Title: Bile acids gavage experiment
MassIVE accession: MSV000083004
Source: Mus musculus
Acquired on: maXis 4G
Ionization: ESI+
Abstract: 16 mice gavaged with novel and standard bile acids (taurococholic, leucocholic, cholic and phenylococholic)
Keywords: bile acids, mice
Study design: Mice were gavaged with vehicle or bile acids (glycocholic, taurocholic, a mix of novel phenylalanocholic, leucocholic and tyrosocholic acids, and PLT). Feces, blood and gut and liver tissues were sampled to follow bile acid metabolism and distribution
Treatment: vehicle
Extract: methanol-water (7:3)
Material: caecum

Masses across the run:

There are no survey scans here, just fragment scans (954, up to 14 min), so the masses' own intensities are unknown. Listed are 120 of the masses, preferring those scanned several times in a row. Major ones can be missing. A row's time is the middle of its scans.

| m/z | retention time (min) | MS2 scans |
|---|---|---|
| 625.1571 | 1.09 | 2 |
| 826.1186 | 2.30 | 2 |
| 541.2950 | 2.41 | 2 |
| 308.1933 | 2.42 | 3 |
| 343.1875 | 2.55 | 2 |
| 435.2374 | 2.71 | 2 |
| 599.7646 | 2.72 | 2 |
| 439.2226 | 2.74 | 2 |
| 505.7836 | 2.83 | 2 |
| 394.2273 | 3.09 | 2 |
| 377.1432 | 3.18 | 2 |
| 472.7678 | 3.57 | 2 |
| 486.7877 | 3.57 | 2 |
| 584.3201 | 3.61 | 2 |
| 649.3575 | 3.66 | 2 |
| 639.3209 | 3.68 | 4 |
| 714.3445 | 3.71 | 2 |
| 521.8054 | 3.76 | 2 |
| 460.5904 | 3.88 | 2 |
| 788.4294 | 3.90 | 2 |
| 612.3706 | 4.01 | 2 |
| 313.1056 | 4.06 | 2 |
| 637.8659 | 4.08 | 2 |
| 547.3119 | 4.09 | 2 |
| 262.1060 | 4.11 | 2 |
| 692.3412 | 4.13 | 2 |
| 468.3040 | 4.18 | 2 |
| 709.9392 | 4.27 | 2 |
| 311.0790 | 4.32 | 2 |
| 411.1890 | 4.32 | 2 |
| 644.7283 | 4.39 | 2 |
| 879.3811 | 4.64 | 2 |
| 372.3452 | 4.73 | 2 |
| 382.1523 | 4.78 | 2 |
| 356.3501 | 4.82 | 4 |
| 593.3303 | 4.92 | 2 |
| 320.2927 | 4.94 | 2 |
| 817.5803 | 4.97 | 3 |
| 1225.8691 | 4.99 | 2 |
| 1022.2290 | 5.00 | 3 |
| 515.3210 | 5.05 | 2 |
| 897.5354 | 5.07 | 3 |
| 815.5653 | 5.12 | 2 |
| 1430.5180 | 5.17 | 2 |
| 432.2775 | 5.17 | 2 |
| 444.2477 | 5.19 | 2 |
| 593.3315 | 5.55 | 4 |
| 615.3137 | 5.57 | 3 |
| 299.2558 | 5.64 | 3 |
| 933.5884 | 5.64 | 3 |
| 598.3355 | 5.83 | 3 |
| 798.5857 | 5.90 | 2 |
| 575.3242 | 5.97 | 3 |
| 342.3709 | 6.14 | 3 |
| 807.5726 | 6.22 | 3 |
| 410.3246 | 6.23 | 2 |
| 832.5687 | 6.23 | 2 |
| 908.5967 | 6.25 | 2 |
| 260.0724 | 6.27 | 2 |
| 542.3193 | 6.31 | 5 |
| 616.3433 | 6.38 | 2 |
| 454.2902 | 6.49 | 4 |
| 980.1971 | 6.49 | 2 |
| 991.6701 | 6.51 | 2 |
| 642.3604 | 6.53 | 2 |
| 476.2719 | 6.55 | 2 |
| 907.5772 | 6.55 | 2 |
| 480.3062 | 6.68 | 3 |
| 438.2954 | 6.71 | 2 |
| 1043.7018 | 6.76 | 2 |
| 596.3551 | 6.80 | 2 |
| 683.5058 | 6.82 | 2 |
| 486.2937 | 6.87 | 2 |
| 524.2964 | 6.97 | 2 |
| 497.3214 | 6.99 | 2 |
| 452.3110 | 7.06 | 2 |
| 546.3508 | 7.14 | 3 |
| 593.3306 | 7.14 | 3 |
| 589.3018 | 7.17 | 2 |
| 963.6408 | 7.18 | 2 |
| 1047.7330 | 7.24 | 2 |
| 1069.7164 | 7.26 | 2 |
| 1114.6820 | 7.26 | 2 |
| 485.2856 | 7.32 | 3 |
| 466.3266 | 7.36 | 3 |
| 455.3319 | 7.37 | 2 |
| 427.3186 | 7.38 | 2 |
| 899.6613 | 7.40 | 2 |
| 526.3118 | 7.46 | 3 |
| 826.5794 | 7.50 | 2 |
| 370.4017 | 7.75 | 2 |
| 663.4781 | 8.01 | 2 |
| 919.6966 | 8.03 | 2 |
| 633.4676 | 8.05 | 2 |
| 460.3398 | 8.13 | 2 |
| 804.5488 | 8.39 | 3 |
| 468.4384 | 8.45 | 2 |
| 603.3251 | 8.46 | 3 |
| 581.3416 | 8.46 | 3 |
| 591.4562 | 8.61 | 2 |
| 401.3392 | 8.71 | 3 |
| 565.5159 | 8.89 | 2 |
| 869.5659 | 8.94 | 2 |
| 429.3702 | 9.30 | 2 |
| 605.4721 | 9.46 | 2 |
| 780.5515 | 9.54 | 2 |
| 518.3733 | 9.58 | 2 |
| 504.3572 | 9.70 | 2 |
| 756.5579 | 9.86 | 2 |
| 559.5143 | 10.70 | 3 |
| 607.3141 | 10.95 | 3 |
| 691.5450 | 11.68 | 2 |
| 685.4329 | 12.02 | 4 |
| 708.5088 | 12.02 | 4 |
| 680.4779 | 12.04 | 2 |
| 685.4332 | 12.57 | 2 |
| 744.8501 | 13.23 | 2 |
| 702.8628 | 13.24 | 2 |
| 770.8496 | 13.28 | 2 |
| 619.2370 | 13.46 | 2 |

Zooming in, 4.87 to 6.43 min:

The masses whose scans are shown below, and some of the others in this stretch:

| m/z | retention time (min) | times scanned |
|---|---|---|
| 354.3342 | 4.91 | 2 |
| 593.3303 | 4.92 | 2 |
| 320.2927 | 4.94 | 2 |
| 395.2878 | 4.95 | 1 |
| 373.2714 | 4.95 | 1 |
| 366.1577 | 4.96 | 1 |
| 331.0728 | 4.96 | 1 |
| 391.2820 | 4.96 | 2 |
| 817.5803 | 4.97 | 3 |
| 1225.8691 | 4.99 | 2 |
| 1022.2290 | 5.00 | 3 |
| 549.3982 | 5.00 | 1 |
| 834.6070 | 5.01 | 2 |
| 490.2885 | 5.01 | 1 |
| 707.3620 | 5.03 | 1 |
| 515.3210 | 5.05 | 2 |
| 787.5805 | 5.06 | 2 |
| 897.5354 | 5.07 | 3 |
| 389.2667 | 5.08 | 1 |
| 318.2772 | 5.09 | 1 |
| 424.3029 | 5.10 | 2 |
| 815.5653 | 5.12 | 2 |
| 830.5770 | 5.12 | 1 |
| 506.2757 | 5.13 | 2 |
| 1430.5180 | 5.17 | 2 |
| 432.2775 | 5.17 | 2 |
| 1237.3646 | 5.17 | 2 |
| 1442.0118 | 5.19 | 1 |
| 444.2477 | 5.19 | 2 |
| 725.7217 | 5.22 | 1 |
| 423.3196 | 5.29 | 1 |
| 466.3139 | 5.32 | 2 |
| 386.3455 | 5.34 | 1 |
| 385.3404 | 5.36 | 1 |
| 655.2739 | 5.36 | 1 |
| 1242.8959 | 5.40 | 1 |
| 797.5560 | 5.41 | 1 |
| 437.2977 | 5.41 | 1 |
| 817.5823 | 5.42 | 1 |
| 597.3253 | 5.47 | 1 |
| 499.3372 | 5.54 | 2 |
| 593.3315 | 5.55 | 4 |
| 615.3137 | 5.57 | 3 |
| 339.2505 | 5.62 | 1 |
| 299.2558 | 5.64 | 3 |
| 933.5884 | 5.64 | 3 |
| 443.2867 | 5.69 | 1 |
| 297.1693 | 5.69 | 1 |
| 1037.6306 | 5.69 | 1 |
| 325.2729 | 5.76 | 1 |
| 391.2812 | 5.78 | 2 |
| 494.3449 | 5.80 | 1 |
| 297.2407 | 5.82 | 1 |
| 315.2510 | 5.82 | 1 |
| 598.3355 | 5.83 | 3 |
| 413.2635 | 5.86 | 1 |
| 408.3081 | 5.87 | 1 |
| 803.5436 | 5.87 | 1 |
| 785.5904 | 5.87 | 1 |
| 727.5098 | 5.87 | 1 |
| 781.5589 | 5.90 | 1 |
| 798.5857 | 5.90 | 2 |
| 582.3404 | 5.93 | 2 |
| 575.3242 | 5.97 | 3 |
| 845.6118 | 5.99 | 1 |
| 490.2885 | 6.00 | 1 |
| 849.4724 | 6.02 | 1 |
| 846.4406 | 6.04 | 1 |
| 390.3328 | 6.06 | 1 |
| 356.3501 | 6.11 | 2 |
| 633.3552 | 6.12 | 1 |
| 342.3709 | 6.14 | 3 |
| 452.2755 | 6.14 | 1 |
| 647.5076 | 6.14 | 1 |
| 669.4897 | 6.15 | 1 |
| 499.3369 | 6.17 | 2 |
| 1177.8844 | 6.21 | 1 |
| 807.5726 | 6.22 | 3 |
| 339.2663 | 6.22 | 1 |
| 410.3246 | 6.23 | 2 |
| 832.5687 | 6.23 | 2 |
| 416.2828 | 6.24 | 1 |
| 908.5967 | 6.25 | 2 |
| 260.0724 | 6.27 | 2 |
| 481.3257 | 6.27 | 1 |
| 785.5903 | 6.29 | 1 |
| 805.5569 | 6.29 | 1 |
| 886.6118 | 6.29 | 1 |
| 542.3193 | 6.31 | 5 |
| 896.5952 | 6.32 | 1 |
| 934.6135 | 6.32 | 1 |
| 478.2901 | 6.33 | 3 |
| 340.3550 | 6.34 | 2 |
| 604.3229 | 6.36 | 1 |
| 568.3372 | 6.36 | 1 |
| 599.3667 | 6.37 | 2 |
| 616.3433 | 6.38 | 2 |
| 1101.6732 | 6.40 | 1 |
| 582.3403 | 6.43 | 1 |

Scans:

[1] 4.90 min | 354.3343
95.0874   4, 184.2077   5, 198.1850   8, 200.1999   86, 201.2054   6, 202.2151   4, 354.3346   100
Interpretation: Ion formula C22H44NO2+; adduct and structure open. A better scan would help confirm this. (p = 0.92).
Assigned peaks:
  184.2077: C12H26N+ (C10H18O2 lost)
  198.1850: C12H24NO+ (C10H20O lost)
  200.1999: C12H26NO+ (C10H18O lost)
  354.3346: C22H44NO2+ precursor

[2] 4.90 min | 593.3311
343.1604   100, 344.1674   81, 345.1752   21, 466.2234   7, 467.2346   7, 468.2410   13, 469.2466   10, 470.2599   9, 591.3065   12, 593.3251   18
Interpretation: Tentative composition C33H45N4O6+. (p = 0.56). Class: Tetrapyrroles and derivatives.
Assigned peaks:
  343.1604: C14H23N4O6+
  344.1674: C23H22NO2+
  345.1752: C14H25N4O6+
  466.2234: C27H32NO6+ (C6H13N3 lost)
  467.2346: C30H31N2O3+
  468.2410: C27H34NO6+ (C6H11N3 lost)
Structure candidates for C33H44N4O6 [M+H]+, most likely first:
  0.46 Urobilinogen, CCC1=C(C)C(Cc2[nH]c(Cc3[nH]c(CC4NC(=O)C(C)=C4CC)c(C)c3CCC(=O)O)c(CCC(=O)O)c2C)NC1=O
  0.54 none of these

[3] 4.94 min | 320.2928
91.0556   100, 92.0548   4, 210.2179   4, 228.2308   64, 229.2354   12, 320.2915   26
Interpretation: Tentative composition C21H38NO+. A better scan would help confirm this. (p = 0.86).
Assigned peaks:
  91.0556: C7H7+

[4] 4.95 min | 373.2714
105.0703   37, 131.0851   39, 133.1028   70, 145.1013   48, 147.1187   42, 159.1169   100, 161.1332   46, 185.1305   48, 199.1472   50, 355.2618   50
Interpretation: Ion formula C24H37O3+; adduct and structure open. (p = 1.00). Class: Steroids and steroid derivatives.
Assigned peaks:
  105.0703: C8H9+
  131.0851: C10H11+
  145.1013: C11H13+
  159.1169: C12H15+
  161.1332: C12H17+
  199.1472: C15H19+ (C9H18O3 lost)
  355.2618: C24H35O2+ (H2O lost)

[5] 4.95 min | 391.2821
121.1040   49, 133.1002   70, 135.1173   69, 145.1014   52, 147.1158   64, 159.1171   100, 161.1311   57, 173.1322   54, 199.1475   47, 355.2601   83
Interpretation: Ion formula C24H39O4+; adduct and structure open.

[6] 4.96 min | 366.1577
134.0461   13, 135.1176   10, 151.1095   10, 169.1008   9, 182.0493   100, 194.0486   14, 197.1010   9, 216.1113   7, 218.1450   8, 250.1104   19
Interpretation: Tentative composition C16H24N5O3S+. (p = 0.54).
Assigned peaks:
  134.0461: C5H4N5+
  135.1176: C10H15+
  169.1008: C13H13+ (C3H11N5O3S lost)
  182.0493: C6H8N5S+ (C10H16O3 lost)
  194.0486: C7H8N5S+ (C9H16O3 lost)
  197.1010: C11H17OS+ (C5H7N5O2 lost)
  216.1113: C7H14N5O3+ (C9H10S lost)
  250.1104: C14H12N5+
Structure candidates for C16H23N5O3S [M+H]+, most likely first:
  0.11 CSc1nc(NCC=C(C)C)c2ncn(C3OC(CO)CC3O)c2n1 (in silico)
  0.89 none of these

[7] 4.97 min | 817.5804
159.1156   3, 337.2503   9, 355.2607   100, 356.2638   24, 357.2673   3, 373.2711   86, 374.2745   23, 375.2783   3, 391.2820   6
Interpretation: Ion formula C48H81O10+; adduct and structure open. A better scan would help confirm this.

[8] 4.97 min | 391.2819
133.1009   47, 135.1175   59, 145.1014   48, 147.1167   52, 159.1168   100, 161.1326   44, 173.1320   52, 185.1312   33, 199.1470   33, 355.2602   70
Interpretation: Ion formula C24H39O4+; adduct and structure open. (p = 1.00). Class: Steroids and steroid derivatives.
Assigned peaks:
  133.1009: C10H13+
  135.1175: C10H15+
  145.1014: C11H13+
  147.1167: C11H15+
  159.1168: C12H15+
  161.1326: C12H17+
  173.1320: C13H17+
  199.1470: C15H19+ (C9H20O4 lost)

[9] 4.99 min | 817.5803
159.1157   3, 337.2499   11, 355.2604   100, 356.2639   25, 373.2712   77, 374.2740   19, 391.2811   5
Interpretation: Ion formula C48H81O10+; adduct and structure open. A better scan would help confirm this.

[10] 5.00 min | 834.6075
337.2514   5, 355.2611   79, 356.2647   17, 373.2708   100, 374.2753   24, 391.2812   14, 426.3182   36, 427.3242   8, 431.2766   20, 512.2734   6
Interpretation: Ion formula C48H84NO10+; adduct and structure open.

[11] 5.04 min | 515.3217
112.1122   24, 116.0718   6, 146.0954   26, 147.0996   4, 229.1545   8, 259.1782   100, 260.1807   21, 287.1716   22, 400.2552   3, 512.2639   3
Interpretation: C28H43N4O5+; most likely C28H42N4O5 as [M+H]+. No structure assigned. (p = 0.83).
Assigned peaks:
  112.1122: C7H14N+
  116.0718: C5H10NO2+
  229.1545: C11H21N2O3+
  259.1782: C11H23N4O3+
  287.1716: C12H23N4O4+

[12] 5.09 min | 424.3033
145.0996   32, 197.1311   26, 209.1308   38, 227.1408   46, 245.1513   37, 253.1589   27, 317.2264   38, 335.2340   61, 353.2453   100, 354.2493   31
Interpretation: Ion formula C24H42NO5+; adduct and structure open. A better scan would help confirm this.

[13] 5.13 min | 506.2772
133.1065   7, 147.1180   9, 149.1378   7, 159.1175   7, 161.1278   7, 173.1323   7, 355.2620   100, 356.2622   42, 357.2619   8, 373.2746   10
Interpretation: Ion formula C24H44NO8S+; adduct and structure open.

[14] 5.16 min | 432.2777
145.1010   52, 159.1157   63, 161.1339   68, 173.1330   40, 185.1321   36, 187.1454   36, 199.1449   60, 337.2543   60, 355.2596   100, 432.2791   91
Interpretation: By mass alone: 173.1330 C13H17+, 161.1339 C12H17+. No confident formula. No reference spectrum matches.

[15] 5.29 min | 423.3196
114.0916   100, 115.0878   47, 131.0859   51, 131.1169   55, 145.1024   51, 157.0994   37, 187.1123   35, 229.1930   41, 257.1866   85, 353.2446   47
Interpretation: Formula C24H42N2O4 ([M+H]+), rings plus double bonds: 5. No structure assigned.
Assigned peaks:
  114.0916: C6H12NO+
  115.0878: C5H11N2O+
  131.0859: C10H11+
  131.1169: C6H15N2O+
  145.1024: C11H13+
  187.1123: C13H15O+
  229.1930: C12H25N2O2+ (C12H18O2 lost)
  257.1866: C13H25N2O3+ (C11H18O lost)
  353.2446: C19H33N2O4+ (C5H10 lost)

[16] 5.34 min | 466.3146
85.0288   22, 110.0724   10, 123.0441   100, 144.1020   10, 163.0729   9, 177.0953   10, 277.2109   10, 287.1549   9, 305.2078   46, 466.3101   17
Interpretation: Tentative composition C26H44NO6+. (p = 0.80).
Assigned peaks:
  85.0288: C4H5O2+
  123.0441: C7H7O2+
  144.1020: C7H14NO2+

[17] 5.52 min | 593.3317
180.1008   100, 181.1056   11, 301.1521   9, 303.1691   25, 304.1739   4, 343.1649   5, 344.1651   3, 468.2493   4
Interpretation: Tentatively Urobilinogen, CCC1=C(C)C(Cc2[nH]c(Cc3[nH]c(CC4NC(=O)C(C)=C4CC)c(C)c3CCC(=O)O)c(CCC(=O)O)c2C)NC1=O (C33H44N4O6, [M+H]+). (p = 0.63). Class: Tetrapyrroles and derivatives.
Assigned peaks:
  301.1521: C12H21N4O5+
  343.1649: C19H23N2O4+
  468.2493: C26H34N3O5+ (C7H11NO lost)
Structure candidates for C33H44N4O6 [M+H]+, most likely first:
  0.63 Urobilinogen, CCC1=C(C)C(Cc2[nH]c(Cc3[nH]c(CC4NC(=O)C(C)=C4CC)c(C)c3CCC(=O)O)c(CCC(=O)O)c2C)NC1=O
  0.06 CCC1=C(C)C(Cc2[nH]c(Cc3[nH]c(CC4NC(=O)C(CC)=C4C)c(C)c3CCC(=O)O)c(CCC(=O)O)c2C)NC1=O
  0.31 none of these

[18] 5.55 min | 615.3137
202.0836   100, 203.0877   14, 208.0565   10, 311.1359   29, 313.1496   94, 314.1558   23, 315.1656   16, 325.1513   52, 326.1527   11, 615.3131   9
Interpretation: Appears at about the same time as scan 17, and the two masses fit one molecule, C33H44N4O6, as [M+H]+ there and [M+Na]+ here. Tentatively Urobilinogen, CCC1=C(C)C(Cc2[nH]c(Cc3[nH]c(CC4NC(=O)C(C)=C4CC)c(C)c3CCC(=O)O)c(CCC(=O)O)c2C)NC1=O (C33H44N4O6, [M+Na]+). (p = 0.54). Class: Tetrapyrroles and derivatives.
Assigned peaks:
  208.0565: C5H10N3O6+
  615.3131: C33H44N4NaO6+ precursor
Structure candidates for C33H44N4O6 [M+Na]+, most likely first:
  0.54 Urobilinogen, CCC1=C(C)C(Cc2[nH]c(Cc3[nH]c(CC4NC(=O)C(C)=C4CC)c(C)c3CCC(=O)O)c(CCC(=O)O)c2C)NC1=O
  0.16 CCC1=C(C)C(Cc2[nH]c(Cc3[nH]c(CC4NC(=O)C(CC)=C4C)c(C)c3CCC(=O)O)c(CCC(=O)O)c2C)NC1=O
  0.30 none of these

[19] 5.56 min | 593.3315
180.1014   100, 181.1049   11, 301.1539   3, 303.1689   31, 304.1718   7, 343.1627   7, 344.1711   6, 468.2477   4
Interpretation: Tentatively Urobilinogen, CCC1=C(C)C(Cc2[nH]c(Cc3[nH]c(CC4NC(=O)C(C)=C4CC)c(C)c3CCC(=O)O)c(CCC(=O)O)c2C)NC1=O (C33H44N4O6, [M+H]+). (p = 0.65). Class: Tetrapyrroles and derivatives.
Assigned peaks:
  180.1014: C10H14NO2+
  343.1627: C14H23N4O6+
  468.2477: C26H34N3O5+ (C7H11NO lost)
Structure candidates for C33H44N4O6 [M+H]+, most likely first:
  0.65 Urobilinogen, CCC1=C(C)C(Cc2[nH]c(Cc3[nH]c(CC4NC(=O)C(C)=C4CC)c(C)c3CCC(=O)O)c(CCC(=O)O)c2C)NC1=O
  0.06 CCC1=C(C)C(Cc2[nH]c(Cc3[nH]c(CC4NC(=O)C(CC)=C4C)c(C)c3CCC(=O)O)c(CCC(=O)O)c2C)NC1=O
  0.29 none of these

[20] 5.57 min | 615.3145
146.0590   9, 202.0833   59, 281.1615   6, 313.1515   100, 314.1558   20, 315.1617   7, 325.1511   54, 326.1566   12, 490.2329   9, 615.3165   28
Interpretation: Appears at about the same time as scan 17, and the two masses fit one molecule, C33H44N4O6, as [M+H]+ there and [M+Na]+ here. [M+Na]+ of C33H44N4O6, probably Urobilinogen, CCC1=C(C)C(Cc2[nH]c(Cc3[nH]c(CC4NC(=O)C(C)=C4CC)c(C)c3CCC(=O)O)c(CCC(=O)O)c2C)NC1=O. (p = 0.71). Class: Tetrapyrroles and derivatives.
Structure candidates for C33H44N4O6 [M+Na]+, most likely first:
  0.71 Urobilinogen, CCC1=C(C)C(Cc2[nH]c(Cc3[nH]c(CC4NC(=O)C(C)=C4CC)c(C)c3CCC(=O)O)c(CCC(=O)O)c2C)NC1=O
  0.08 CCC1=C(C)C(Cc2[nH]c(Cc3[nH]c(CC4NC(=O)C(CC)=C4C)c(C)c3CCC(=O)O)c(CCC(=O)O)c2C)NC1=O
  0.21 none of these

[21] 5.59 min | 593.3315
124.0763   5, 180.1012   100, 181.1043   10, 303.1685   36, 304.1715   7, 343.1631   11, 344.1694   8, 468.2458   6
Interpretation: Elutes with scan 20, and together they fit one molecule, C33H44N4O6, as [M+Na]+ there and [M+H]+ here. Tentatively Urobilinogen, CCC1=C(C)C(Cc2[nH]c(Cc3[nH]c(CC4NC(=O)C(C)=C4CC)c(C)c3CCC(=O)O)c(CCC(=O)O)c2C)NC1=O (C33H44N4O6, [M+H]+). (p = 0.65). Class: Tetrapyrroles and derivatives.
Assigned peaks:
  124.0763: C7H10NO+
  343.1631: C14H23N4O6+
Structure candidates for C33H44N4O6 [M+H]+, most likely first:
  0.65 Urobilinogen, CCC1=C(C)C(Cc2[nH]c(Cc3[nH]c(CC4NC(=O)C(C)=C4CC)c(C)c3CCC(=O)O)c(CCC(=O)O)c2C)NC1=O
  0.06 CCC1=C(C)C(Cc2[nH]c(Cc3[nH]c(CC4NC(=O)C(CC)=C4C)c(C)c3CCC(=O)O)c(CCC(=O)O)c2C)NC1=O
  0.29 none of these

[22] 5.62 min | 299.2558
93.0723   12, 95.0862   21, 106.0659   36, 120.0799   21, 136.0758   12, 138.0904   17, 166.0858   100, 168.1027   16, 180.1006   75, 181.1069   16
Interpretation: By mass alone: 95.0862 C7H11+. No confident formula. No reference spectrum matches.

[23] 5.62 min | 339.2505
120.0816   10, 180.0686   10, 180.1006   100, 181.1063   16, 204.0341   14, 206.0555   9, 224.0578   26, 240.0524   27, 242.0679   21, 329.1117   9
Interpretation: By mass alone: 120.0816 C8H10N+. No confident formula. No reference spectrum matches.

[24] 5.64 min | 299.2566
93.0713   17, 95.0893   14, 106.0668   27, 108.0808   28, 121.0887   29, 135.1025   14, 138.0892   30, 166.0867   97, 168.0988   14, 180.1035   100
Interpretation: Tentative composition C18H35O3+. A better scan would help confirm this. Some main peaks are unassigned, so the spectrum may be mixed.

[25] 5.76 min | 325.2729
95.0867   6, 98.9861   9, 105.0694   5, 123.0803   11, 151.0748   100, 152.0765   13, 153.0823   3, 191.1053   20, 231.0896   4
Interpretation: Tentative formulas, best first: C20H37O3+, score 0.61. If C20H37O3+: assigned ions: 151.0748 C9H11O2+, 123.0803 C8H11O+, 105.0694 C8H9+, 95.0867 C7H11+. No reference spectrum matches.

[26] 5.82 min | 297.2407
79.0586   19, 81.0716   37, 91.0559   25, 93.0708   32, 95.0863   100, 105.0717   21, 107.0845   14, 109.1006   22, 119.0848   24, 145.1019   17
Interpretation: Ion formula C18H33O3+; adduct and structure open. (p = 0.97).
Assigned peaks:
  93.0708: C7H9+
  95.0863: C7H11+
  107.0845: C8H11+ (C10H22O3 lost)
  109.1006: C8H13+ (C10H20O3 lost)
  119.0848: C9H11+
  145.1019: C11H13+

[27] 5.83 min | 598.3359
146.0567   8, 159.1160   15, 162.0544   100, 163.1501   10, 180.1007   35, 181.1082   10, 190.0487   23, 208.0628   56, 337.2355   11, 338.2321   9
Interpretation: No confident formula. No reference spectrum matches.

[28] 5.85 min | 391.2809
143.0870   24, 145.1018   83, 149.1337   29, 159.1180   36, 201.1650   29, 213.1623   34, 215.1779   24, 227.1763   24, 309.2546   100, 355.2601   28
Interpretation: Tentatively 12-Ketolithocholic acid, CC(CCC(=O)O)C1CCC2C3CCC4CC(O)CCC4(C)C3CC(=O)C12C (C24H38O4, [M+H]+).

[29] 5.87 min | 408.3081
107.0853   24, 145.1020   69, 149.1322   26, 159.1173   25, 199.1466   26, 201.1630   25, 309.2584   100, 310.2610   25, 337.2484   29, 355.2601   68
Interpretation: Tentatively 12-Ketolithocholic acid, CC(CCC(=O)O)C1CCC2C3CCC4CC(O)CCC4(C)C3CC(=O)C12C (C24H38O4, [M+NH4]+). (p = 0.55). Class: Steroids and steroid derivatives.
Assigned peaks:
  107.0853: C8H11+
  145.1020: C11H13+
  149.1322: C11H17+
  159.1173: C12H15+
  201.1630: C15H21+
  309.2584: C23H33+
Structure candidates for C24H38O4 [M+NH4]+, most likely first:
  0.55 12-Ketolithocholic acid, CC(CCC(=O)O)C1CCC2C3CCC4CC(O)CCC4(C)C3CC(=O)C12C
  0.07 7beta-Hydroxy-12-oxo-5beta-cholan-24-oic Acid, CC(CCC(=O)O)C1CCC2C3C(O)CC4CCCCC4(C)C3CC(=O)C12C
  0.06 3a,7k-chenodeoxy-cholic-acid, CC(CCC(=O)O)C1CCC2C3C(=O)CC4CC(O)CCC4(C)C3CCC12C
  0.32 none of these

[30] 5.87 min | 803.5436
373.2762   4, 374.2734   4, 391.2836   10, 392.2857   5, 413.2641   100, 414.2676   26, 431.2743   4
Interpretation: Elutes with scan 29, and the two masses fit one molecule, C24H38O4, as [M+NH4]+ there and [2M+Na]+ here. So this ion is probably C48H76NaO8+.
Assigned peaks:
  373.2762: C24H37O3+
  413.2641: C24H38NaO4+

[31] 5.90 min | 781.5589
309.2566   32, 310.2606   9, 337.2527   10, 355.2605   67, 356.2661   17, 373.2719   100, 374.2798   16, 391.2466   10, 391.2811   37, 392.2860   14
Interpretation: Comes out with scan 29, and together they fit one molecule, C24H38O4, as [M+NH4]+ there and [2M+H]+ here. That would make the ion C48H77O8+.
Assigned peaks:
  309.2566: C23H33+
  337.2527: C24H33O+
  373.2719: C24H37O3+
  391.2466: C23H35O5+

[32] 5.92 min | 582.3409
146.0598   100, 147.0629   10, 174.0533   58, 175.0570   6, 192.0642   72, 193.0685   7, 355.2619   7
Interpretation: C34H48NO7+; most likely C34H47NO7 as [M+H]+. No structure assigned. (p = 0.94). Class: Steroids and steroid derivatives.
Assigned peaks:
  146.0598: C9H8NO+
  355.2619: C24H35O2+
Structure candidates for C34H47NO7 [M+H]+, most likely first:
  0.17 CC(CCC(=O)O)C1CCC2C3C(O)CC4CC(OC(=O)CC5C(=O)Nc6ccccc65)CCC4(C)C3CC(O)C12C (in silico)
  0.83 none of these

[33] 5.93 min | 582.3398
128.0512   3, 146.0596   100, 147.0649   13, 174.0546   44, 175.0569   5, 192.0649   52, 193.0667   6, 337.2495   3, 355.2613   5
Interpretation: C34H48NO7+; most likely C34H47NO7 as [M+H]+. No structure assigned. (p = 0.95). Class: Steroids and steroid derivatives.
Assigned peaks:
  146.0596: C9H8NO+
  174.0546: C10H8NO2+
  192.0649: C10H10NO3+
  355.2613: C24H35O2+
Structure candidates for C34H47NO7 [M+H]+, most likely first:
  0.17 CC(CCC(=O)O)C1CCC2C3C(O)CC4CC(OC(=O)CC5C(=O)Nc6ccccc65)CCC4(C)C3CC(O)C12C (in silico)
  0.83 none of these

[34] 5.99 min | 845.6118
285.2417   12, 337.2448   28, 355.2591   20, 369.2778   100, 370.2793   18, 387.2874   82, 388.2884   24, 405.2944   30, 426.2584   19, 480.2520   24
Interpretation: Ion formula C50H85O10+; adduct and structure open. (p = 0.93).
Assigned peaks:
  285.2417: C17H33O3+
  369.2778: C25H37O2+
  387.2874: C25H39O3+

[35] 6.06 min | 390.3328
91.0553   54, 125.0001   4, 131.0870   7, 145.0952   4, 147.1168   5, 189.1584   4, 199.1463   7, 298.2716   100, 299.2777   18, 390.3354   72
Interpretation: By mass alone: 147.1168 C11H15+, 131.0870 C10H11+, 91.0553 C7H7+. No confident formula. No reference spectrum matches.

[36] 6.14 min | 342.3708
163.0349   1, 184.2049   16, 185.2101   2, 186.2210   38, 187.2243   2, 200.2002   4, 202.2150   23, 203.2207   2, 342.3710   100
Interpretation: C22H48NO+; most likely C22H48NO as [M]+. No structure assigned. (p = 0.92).
Assigned peaks:
  184.2049: C12H26N+ (C10H22O lost)
  186.2210: C12H28N+ (C10H20O lost)
  200.2002: C12H26NO+ (C10H22 lost)
  342.3710: C22H48NO+ precursor
Structure candidates for C22H48NO [M]+, most likely first:
  0.21 CCCCCCCCCC[N+](C)(C)CCCCCCCCCCO (in silico)
  0.79 none of these

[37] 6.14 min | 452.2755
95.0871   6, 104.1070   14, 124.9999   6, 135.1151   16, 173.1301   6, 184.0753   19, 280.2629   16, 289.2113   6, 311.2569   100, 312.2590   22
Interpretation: Ion formula C21H43NO7P+; adduct and structure open. (p = 0.99). Class: Glycerophospholipids.
Assigned peaks:
  104.1070: C5H14NO+
  124.9999: C2H6O4P+
  184.0753: C12H10NO+
  280.2629: C18H34NO+ (C3H9O6P lost)
  311.2569: C19H35O3+ (C2H8NO4P lost)

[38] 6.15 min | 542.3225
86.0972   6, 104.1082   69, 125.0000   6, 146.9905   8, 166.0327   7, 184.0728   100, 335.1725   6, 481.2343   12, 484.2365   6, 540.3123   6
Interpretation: Level 3: LPC 20:5 | C28H48NO7P | [M+H]+.
Assigned peaks:
  86.0972: C5H12N+
  104.1082: C5H14NO+
  125.0000: C2H6O4P+
  184.0728: C5H15NO4P+

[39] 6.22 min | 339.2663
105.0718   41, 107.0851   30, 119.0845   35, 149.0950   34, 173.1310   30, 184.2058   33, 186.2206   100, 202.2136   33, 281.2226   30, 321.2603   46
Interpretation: No confident formula. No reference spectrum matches.

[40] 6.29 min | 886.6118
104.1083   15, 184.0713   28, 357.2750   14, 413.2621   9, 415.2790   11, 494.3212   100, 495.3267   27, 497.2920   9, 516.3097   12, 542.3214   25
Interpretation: Tentative composition C48H89NO11P+. (p = 0.62).
Assigned peaks:
  104.1083: C5H14NO+
  494.3212: C24H49NO7P+
  516.3097: C26H47NO7P+

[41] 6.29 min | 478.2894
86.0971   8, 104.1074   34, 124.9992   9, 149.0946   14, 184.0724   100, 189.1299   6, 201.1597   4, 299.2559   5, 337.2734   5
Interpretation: lysophosphatidylcholine; LPC 15:2; C23H44NO7P; [M+H]+.
Assigned peaks:
  86.0971: C5H12N+
  104.1074: C5H14NO+
  124.9992: C2H6O4P+
  184.0724: C5H15NO4P+
  337.2734: C21H37O3+ (C2H8NO4P lost)

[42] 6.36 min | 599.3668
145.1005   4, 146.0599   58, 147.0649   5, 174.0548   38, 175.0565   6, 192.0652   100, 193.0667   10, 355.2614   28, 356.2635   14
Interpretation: C34H51N2O7+; most likely C34H47NO7 as [M+NH4]+. No structure assigned. (p = 0.95). Class: Steroids and steroid derivatives.
Assigned peaks:
  145.1005: C11H13+
  146.0599: C9H8NO+
  174.0548: C10H8NO2+
  192.0652: C10H10NO3+
Structure candidates for C34H47NO7 [M+NH4]+, most likely first:
  0.15 CC(CCC(=O)O)C1CCC2C3C(O)CC4CC(OC(=O)CC5C(=O)Nc6ccccc65)CCC4(C)C3CC(O)C12C (in silico)
  0.85 none of these

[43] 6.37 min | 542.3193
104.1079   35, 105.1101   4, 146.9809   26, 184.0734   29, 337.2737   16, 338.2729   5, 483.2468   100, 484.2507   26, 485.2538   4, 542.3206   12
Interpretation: C26H50NNaO7P+; most likely C26H50NO7P as [M+Na]+. No structure assigned. (p = 0.99). Class: Glycerophospholipids.
Assigned peaks:
  104.1079: C5H14NO+
  146.9809: C2H5NaO4P+
  483.2468: C23H41NaO7P+ (C3H9N lost)
  542.3206: C26H50NNaO7P+ precursor

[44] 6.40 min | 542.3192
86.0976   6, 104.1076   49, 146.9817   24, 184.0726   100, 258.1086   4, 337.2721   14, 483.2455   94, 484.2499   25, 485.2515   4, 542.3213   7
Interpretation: Ion formula C26H50NNaO7P+; adduct and structure open. (p = 0.97). Class: Glycerophospholipids.
Assigned peaks:
  86.0976: C5H12N+
  104.1076: C5H14NO+
  146.9817: C2H5NaO4P+
  483.2455: C23H41NaO7P+ (C3H9N lost)
  542.3213: C26H50NNaO7P+ precursor

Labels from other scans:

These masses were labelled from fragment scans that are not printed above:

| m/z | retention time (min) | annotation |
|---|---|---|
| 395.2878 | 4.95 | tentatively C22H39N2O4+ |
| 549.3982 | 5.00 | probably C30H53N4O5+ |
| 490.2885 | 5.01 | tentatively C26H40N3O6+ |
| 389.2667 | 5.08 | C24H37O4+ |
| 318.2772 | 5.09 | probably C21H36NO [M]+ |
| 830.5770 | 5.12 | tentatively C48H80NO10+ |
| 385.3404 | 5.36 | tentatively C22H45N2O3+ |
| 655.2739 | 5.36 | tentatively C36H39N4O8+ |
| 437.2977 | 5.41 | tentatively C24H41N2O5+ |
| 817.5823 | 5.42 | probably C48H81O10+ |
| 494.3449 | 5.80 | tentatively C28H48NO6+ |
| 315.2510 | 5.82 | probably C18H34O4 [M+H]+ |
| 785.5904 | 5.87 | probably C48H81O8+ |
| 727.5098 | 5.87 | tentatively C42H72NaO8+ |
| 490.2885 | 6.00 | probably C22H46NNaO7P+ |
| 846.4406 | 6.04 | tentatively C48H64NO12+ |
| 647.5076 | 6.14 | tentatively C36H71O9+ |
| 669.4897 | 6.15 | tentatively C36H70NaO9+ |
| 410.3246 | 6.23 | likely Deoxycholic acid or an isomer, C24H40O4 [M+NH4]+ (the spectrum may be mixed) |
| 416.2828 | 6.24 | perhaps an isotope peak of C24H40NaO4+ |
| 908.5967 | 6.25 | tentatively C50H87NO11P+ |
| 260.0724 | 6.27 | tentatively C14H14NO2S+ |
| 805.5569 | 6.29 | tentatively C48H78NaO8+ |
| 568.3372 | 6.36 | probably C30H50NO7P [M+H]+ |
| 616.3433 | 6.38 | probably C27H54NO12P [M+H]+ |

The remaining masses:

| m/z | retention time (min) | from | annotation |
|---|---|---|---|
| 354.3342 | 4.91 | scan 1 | probably C22H44NO2+ |
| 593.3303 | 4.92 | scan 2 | tentatively C33H45N4O6+ |
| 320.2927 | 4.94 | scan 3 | tentatively C21H38NO+ |
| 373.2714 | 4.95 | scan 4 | C24H37O3+ |
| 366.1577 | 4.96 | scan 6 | tentatively C16H24N5O3S+ |
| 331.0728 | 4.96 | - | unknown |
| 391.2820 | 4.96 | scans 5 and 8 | probably C24H39O4+ |
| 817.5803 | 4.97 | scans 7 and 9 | probably C48H81O10+ |
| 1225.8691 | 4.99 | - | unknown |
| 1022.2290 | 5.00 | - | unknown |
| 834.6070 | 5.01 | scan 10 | probably C48H84NO10+ |
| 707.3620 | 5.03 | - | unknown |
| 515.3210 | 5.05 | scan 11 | probably C28H42N4O5 [M+H]+ |
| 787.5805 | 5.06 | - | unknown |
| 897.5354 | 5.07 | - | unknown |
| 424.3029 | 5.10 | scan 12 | probably C24H42NO5+ |
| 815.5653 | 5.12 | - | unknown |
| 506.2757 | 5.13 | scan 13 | probably C24H44NO8S+ |
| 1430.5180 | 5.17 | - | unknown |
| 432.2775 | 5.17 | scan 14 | unknown |
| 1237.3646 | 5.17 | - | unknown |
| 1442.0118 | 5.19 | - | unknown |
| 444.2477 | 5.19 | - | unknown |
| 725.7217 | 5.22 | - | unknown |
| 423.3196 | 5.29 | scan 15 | probably C24H42N2O4 [M+H]+ |
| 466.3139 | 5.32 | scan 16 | tentatively C26H44NO6+ |
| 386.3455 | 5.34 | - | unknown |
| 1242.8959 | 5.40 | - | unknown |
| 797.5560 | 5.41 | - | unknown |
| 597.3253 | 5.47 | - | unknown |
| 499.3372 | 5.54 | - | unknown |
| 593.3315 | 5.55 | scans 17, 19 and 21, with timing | probably [M+H]+ of the molecule that gives 615.3137 (likely Urobilinogen) |
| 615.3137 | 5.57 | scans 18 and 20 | likely Urobilinogen, C33H44N4O6 [M+Na]+ |
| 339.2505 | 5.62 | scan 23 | unknown |
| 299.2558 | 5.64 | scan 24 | tentatively C18H35O3+ (the spectrum may be mixed) |
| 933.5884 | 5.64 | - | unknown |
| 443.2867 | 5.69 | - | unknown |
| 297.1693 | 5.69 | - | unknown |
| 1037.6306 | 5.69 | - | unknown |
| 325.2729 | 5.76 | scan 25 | unknown |
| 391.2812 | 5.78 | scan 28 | tentatively 12-Ketolithocholic acid, C24H38O4 [M+H]+ |
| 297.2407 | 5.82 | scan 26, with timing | probably [M+H-H2O]+ of the molecule that gives 315.2510 (C18H34O4) |
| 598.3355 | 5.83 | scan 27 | unknown |
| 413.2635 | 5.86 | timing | probably [M+Na]+ of the molecule that gives 408.3081 (tentatively 12-Ketolithocholic acid) |
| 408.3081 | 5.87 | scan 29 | tentatively 12-Ketolithocholic acid, C24H38O4 [M+NH4]+ |
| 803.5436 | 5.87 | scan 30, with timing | probably [2M+Na]+ of the molecule that gives 408.3081 (tentatively 12-Ketolithocholic acid) |
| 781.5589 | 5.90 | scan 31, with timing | probably [2M+H]+ of the molecule that gives 408.3081 (tentatively 12-Ketolithocholic acid) |
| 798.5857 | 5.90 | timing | probably [2M+NH4]+ of the molecule that gives 408.3081 (tentatively 12-Ketolithocholic acid) |
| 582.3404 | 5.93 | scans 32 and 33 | probably C34H47NO7 [M+H]+ |
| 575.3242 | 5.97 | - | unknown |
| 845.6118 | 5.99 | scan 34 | C50H85O10+ |
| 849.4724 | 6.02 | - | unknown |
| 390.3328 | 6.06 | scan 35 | unknown |
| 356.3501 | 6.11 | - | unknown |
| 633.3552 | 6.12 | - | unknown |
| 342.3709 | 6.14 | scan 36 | probably C22H48NO [M]+ |
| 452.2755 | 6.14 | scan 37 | C21H43NO7P+ |
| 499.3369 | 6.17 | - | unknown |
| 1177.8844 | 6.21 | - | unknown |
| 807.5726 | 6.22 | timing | probably [2M+Na]+ of the molecule that gives 410.3246 (likely Deoxycholic acid or an isomer) |
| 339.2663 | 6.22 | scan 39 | unknown |
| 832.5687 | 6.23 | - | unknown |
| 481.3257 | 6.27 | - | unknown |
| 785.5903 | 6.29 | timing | probably [2M+H]+ of the molecule that gives 410.3246 (likely Deoxycholic acid or an isomer) |
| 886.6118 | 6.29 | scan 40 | tentatively C48H89NO11P+ |
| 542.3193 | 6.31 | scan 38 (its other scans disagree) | LPC 20:5, C28H48NO7P [M+H]+ |
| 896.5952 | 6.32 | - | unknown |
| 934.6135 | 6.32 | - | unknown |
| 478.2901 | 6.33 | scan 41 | LPC 15:2, C23H44NO7P [M+H]+ |
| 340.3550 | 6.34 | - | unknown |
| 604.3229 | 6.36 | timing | probably [M+Na]+ of the molecule that gives 599.3667 (C34H47NO7) |
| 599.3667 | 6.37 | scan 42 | probably C34H47NO7 [M+NH4]+ |
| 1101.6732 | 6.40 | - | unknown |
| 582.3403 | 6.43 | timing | probably [M+H]+ of the molecule that gives 599.3667 (C34H47NO7) |

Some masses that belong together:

- At 5.57 min, 2 masses probably come from one molecule, likely Urobilinogen (C33H44N4O6): 615.3137 [M+Na]+ and 593.3315 [M+H]+.
- At 5.82 min, 2 masses probably come from one molecule, C18H34O4: 315.2510 [M+H]+ and 297.2407 [M+H-H2O]+.
- At 5.87 min, 5 masses probably come from one molecule, tentatively 12-Ketolithocholic acid (C24H38O4): 408.3081 [M+NH4]+, 413.2635 [M+Na]+, 781.5589 [2M+H]+, 803.5436 [2M+Na]+ and 798.5857 [2M+NH4]+.
- At 6.23 min, 3 masses probably come from one molecule, likely Deoxycholic acid or an isomer (C24H40O4): 410.3246 [M+NH4]+, 785.5903 [2M+H]+ and 807.5726 [2M+Na]+.
- At 6.37 min, 3 masses probably come from one molecule, C34H47NO7: 599.3667 [M+NH4]+, 582.3403 [M+H]+ and 604.3229 [M+Na]+.